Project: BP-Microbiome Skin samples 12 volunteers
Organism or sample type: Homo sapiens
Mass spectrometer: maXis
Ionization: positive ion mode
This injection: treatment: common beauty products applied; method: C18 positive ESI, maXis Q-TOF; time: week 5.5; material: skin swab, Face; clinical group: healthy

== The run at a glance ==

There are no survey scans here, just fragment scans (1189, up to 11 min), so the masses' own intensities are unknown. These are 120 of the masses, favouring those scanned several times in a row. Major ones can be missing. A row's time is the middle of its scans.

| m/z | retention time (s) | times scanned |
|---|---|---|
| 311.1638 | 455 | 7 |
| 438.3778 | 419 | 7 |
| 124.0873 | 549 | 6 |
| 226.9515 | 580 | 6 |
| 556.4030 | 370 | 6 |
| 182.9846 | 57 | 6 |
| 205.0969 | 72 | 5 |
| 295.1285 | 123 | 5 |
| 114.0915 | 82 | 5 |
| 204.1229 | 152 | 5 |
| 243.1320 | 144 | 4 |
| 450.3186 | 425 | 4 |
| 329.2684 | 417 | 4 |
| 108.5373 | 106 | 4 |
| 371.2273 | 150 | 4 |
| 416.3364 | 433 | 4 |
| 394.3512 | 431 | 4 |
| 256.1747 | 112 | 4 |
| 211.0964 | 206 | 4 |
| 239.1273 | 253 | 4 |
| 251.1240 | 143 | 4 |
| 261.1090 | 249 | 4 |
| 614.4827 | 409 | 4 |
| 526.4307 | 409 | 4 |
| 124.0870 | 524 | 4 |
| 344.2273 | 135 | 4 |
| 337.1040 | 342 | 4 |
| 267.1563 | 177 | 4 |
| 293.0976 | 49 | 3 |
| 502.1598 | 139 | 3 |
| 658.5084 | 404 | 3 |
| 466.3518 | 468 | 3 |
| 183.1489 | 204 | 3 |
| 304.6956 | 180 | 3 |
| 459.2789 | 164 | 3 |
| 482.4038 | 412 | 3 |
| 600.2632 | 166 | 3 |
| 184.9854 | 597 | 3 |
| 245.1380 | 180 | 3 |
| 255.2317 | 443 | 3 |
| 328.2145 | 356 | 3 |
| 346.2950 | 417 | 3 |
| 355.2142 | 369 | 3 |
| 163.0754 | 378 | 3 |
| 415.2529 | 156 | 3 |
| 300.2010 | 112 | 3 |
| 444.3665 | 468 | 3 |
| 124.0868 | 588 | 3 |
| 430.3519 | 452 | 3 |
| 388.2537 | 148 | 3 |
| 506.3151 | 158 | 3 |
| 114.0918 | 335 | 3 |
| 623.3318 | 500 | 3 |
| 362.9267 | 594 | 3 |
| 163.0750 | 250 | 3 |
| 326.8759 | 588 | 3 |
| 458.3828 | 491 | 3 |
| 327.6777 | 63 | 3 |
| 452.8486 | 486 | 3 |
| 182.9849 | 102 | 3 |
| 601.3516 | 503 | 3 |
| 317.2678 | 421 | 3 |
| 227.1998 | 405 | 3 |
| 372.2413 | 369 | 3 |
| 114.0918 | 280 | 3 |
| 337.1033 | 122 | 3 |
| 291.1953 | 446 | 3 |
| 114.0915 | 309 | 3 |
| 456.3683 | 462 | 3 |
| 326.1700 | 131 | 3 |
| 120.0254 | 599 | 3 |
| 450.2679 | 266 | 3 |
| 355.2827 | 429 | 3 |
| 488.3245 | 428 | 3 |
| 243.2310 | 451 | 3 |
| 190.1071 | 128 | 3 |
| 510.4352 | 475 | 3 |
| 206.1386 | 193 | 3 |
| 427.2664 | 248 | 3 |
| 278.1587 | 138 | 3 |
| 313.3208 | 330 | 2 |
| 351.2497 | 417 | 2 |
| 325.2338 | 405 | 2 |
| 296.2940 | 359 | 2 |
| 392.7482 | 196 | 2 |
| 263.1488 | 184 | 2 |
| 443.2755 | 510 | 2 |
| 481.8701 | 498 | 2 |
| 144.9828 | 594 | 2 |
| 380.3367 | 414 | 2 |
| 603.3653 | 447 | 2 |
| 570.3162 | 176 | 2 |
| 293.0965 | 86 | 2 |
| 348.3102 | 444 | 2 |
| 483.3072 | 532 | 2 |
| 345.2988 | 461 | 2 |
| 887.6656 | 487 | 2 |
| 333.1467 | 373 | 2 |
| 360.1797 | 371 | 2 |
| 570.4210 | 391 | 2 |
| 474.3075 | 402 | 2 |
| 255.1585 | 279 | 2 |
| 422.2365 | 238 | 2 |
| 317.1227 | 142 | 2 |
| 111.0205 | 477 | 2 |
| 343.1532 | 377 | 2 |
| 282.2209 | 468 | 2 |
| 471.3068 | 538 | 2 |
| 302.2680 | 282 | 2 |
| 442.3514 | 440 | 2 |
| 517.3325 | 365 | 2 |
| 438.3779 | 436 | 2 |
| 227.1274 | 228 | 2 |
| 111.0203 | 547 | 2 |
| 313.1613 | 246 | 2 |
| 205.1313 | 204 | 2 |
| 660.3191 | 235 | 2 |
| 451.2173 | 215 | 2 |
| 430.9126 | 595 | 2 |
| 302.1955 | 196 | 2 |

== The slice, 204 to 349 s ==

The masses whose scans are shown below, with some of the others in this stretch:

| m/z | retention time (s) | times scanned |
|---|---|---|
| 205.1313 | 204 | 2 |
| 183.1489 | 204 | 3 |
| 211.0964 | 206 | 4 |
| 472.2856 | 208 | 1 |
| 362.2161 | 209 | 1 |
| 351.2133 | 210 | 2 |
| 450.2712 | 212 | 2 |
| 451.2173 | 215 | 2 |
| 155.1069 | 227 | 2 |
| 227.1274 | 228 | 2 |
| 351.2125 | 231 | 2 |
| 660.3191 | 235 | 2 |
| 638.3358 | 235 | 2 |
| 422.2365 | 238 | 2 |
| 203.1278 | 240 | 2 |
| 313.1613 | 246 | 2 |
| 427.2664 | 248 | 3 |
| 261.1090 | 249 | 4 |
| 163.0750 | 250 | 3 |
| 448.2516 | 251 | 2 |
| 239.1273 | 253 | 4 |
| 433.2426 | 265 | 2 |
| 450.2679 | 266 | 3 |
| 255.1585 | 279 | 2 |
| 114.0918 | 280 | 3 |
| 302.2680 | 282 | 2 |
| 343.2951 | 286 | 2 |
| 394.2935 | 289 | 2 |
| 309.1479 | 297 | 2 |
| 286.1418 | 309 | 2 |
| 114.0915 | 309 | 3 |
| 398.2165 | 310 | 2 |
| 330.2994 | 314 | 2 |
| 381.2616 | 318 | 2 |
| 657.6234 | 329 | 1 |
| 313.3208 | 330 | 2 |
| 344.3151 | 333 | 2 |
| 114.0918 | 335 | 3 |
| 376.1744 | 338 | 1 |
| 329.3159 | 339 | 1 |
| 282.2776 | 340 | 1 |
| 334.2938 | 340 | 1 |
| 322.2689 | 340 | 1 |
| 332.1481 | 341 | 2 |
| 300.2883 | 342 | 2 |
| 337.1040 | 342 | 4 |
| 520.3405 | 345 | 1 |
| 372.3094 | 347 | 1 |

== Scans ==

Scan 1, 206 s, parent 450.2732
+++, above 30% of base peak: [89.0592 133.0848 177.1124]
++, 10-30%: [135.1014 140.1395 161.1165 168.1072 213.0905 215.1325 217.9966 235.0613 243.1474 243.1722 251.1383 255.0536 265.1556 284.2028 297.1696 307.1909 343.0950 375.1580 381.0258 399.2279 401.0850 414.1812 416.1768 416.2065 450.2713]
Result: Low-mass fragments fit 135.1014 C6H15O3+, 89.0592 C4H9O2+. Possible markers: 89.0592 (polyethylene glycol unit). Formula: undetermined. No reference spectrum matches.

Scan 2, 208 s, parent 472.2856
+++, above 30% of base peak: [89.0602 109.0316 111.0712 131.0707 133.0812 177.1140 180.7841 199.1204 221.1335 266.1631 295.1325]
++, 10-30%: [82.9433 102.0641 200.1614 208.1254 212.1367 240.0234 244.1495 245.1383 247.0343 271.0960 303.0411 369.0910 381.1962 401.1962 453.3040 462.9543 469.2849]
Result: Low-mass fragments fit 89.0602 C4H9O2+. Possible markers: 89.0602 (polyethylene glycol unit). Formula: undetermined. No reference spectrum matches.

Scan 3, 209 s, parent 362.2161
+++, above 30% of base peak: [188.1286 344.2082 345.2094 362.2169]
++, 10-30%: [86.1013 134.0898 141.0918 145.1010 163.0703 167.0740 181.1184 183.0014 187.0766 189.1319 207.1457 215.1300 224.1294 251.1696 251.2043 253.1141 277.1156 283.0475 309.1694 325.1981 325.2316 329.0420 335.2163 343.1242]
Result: Low-mass fragments fit 145.1010 C11H13+, 141.0918 C8H13O2+. Formula: undetermined. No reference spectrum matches.

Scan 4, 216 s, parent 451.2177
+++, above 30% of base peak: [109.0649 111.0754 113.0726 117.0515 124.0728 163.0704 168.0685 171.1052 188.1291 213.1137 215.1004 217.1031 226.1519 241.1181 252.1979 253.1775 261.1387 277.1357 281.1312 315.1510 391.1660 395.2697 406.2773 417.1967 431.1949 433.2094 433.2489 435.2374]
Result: Ion formula C20H35O11+; adduct and structure open. A better scan would help confirm this. Much of the strong signal is not assigned to this ion.

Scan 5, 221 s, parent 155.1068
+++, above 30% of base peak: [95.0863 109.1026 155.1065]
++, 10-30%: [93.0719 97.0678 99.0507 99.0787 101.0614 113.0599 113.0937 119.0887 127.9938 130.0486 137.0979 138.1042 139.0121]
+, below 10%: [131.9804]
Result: Ion formula C9H15O2+; adduct and structure open. May be an in-source fragment.

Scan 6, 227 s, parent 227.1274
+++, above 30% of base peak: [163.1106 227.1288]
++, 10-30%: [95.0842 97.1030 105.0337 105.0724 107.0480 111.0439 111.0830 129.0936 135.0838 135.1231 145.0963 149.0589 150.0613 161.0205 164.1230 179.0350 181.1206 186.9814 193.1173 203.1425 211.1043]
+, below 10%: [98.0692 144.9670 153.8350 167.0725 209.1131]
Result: Ion formula C12H19O4+; adduct and structure open.

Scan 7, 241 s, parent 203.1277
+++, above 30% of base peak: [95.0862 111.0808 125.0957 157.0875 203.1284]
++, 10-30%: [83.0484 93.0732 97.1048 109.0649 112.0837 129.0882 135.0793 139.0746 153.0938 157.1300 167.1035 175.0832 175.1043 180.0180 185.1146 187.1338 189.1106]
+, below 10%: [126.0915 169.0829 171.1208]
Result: Tentative composition C10H19O4+.

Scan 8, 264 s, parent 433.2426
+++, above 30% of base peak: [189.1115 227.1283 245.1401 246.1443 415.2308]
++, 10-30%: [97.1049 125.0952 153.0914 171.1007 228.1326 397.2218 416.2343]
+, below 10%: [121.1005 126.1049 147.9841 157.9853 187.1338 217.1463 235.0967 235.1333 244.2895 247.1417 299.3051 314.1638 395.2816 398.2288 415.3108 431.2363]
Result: Tentative composition C21H37O9+.
Assigned peaks: 121.1005 C9H13+; 125.0952 C8H13O+; 153.0914 C9H13O2+; 171.1007 C9H15O3+; 187.1338 C10H19O3+; 189.1115 C9H17O4+; 227.1283 C12H19O4+; 235.0967 C13H15O4+; 235.1333 C14H19O3+; 245.1401 C12H21O5+; 397.2218 C21H33O7+ loss of 2 H2O; 415.2308 C21H35O8+ loss of H2O

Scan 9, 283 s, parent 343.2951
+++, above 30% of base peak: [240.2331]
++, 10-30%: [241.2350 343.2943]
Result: Ion formula C19H39N2O3+; adduct and structure open. Likely class: Carboxylic acids and derivatives.
Assigned peaks: 240.2331 C15H30NO+; 343.2943 C19H39N2O3+ precursor

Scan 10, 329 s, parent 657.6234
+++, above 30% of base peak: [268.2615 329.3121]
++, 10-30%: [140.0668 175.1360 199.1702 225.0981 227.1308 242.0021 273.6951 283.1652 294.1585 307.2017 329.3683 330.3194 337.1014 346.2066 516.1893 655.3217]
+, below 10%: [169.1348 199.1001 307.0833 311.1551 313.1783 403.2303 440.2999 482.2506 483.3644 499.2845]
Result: Tentative composition C38H81N4O4+. This ion alone may not settle the call.

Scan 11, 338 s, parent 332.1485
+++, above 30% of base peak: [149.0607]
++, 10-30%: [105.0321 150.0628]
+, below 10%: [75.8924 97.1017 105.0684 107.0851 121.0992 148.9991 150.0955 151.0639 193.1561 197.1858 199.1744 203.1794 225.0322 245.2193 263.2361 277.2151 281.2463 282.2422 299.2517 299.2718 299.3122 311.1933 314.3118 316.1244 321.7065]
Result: Tentative composition C18H22NO5+.
Assigned peaks: 97.1017 C7H13+; 105.0321 C7H5O+; 149.0607 C9H9O2+

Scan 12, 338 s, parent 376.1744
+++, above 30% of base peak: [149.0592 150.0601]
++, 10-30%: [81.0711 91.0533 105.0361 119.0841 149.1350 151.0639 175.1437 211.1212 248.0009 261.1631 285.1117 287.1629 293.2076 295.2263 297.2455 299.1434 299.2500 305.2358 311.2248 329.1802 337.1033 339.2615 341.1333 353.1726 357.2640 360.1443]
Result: Tentative composition C20H26NO6+. Much of the strong signal is not assigned to this ion.

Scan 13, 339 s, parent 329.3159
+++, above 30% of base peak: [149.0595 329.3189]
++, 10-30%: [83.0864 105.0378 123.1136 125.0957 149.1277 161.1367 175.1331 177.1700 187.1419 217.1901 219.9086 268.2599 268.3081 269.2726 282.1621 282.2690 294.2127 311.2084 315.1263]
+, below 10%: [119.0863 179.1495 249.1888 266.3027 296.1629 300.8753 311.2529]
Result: Tentative composition C19H41N2O2+. A better scan would help confirm this.

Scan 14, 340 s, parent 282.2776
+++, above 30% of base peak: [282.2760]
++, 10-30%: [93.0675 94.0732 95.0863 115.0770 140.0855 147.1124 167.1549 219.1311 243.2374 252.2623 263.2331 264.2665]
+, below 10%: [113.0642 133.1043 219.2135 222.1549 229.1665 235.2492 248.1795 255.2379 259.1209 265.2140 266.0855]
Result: Ion formula C18H36NO+; adduct and structure open. A better scan would help confirm this.

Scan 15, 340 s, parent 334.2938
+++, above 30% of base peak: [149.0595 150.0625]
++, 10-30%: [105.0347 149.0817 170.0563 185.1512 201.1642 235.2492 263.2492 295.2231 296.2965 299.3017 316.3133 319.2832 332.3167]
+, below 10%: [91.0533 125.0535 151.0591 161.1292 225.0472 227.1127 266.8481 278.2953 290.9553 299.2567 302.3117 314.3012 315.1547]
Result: Tentative composition C18H40NO4+. A better scan would help confirm this.

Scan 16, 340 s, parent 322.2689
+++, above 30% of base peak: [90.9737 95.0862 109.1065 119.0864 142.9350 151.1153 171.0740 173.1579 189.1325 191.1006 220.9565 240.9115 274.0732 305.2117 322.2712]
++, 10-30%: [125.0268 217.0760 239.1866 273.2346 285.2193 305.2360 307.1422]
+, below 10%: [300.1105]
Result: Tentative composition C18H37NNaO2+. This ion alone may not settle the call. Much of the strong signal is not assigned to this ion.

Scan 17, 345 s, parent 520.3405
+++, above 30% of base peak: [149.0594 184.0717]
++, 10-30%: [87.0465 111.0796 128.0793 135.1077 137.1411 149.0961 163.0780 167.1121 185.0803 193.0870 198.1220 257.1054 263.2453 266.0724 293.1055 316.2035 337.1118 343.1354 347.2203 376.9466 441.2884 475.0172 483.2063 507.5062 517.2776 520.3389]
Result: Tentative composition C26H51NO7P+.

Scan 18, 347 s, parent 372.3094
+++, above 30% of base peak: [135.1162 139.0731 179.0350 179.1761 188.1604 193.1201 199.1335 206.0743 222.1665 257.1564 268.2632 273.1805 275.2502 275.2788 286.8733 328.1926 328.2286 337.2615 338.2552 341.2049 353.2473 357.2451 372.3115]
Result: Tentative composition C21H42NO4+. A better scan would help confirm this. Much of the strong signal is not assigned to this ion.

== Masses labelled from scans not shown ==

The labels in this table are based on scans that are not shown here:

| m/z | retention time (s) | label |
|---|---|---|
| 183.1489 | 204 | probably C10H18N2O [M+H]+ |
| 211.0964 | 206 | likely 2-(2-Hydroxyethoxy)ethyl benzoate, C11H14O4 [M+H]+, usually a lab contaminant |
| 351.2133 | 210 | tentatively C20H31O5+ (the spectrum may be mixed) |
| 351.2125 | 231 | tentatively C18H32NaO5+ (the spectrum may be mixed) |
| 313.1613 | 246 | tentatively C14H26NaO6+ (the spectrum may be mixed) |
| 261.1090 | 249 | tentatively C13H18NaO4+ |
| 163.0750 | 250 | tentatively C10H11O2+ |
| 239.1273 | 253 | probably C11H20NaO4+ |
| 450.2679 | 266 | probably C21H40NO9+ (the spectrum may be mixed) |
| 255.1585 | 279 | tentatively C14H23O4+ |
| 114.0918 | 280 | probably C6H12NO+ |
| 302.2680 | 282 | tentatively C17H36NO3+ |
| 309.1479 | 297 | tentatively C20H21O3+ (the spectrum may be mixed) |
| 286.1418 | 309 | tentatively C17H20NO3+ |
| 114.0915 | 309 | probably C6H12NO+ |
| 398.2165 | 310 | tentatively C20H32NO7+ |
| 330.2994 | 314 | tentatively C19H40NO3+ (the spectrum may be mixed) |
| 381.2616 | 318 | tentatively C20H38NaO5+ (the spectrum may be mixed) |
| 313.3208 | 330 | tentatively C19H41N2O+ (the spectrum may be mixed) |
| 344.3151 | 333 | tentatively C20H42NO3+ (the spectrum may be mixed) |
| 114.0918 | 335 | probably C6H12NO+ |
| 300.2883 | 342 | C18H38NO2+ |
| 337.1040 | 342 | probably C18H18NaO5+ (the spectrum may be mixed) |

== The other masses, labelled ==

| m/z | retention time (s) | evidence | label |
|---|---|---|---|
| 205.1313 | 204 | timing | probably [M+Na]+ of the molecule that gives 183.1489 (C10H18N2O) |
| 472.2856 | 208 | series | probably an ethoxylated polymer, in a series 44.026 Da apart in neutral mass |
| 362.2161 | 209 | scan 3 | no label |
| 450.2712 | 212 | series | probably an ethoxylated polymer, in a series 44.026 Da apart in neutral mass |
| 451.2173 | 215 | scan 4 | probably C20H35O11+ (the spectrum may be mixed) |
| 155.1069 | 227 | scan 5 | probably C9H15O2+ |
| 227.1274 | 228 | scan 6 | probably C12H19O4+ |
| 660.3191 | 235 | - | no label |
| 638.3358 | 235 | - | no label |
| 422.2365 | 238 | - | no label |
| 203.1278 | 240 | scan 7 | tentatively C10H19O4+ |
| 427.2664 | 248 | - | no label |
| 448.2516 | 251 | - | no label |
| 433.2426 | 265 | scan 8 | tentatively C21H37O9+ |
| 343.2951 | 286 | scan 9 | C19H39N2O3+ |
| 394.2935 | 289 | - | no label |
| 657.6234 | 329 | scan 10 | tentatively C38H81N4O4+ |
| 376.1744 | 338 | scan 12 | tentatively C20H26NO6+ (the spectrum may be mixed) |
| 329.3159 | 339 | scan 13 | tentatively C19H41N2O2+ |
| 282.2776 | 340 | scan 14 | probably C18H36NO+ |
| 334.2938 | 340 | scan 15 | tentatively C18H40NO4+ |
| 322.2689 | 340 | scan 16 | tentatively C18H37NNaO2+ (the spectrum may be mixed) |
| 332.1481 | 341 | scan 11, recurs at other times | tentatively C18H22NO5+ (perhaps background, or a peak's tail) |
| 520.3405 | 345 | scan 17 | tentatively C26H51NO7P+ |
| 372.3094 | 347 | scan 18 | tentatively C21H42NO4+ (the spectrum may be mixed) |

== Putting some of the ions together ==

- At 204 s, 2 masses probably come from one molecule, C10H18N2O: 183.1489 [M+H]+ and 205.1313 [M+Na]+.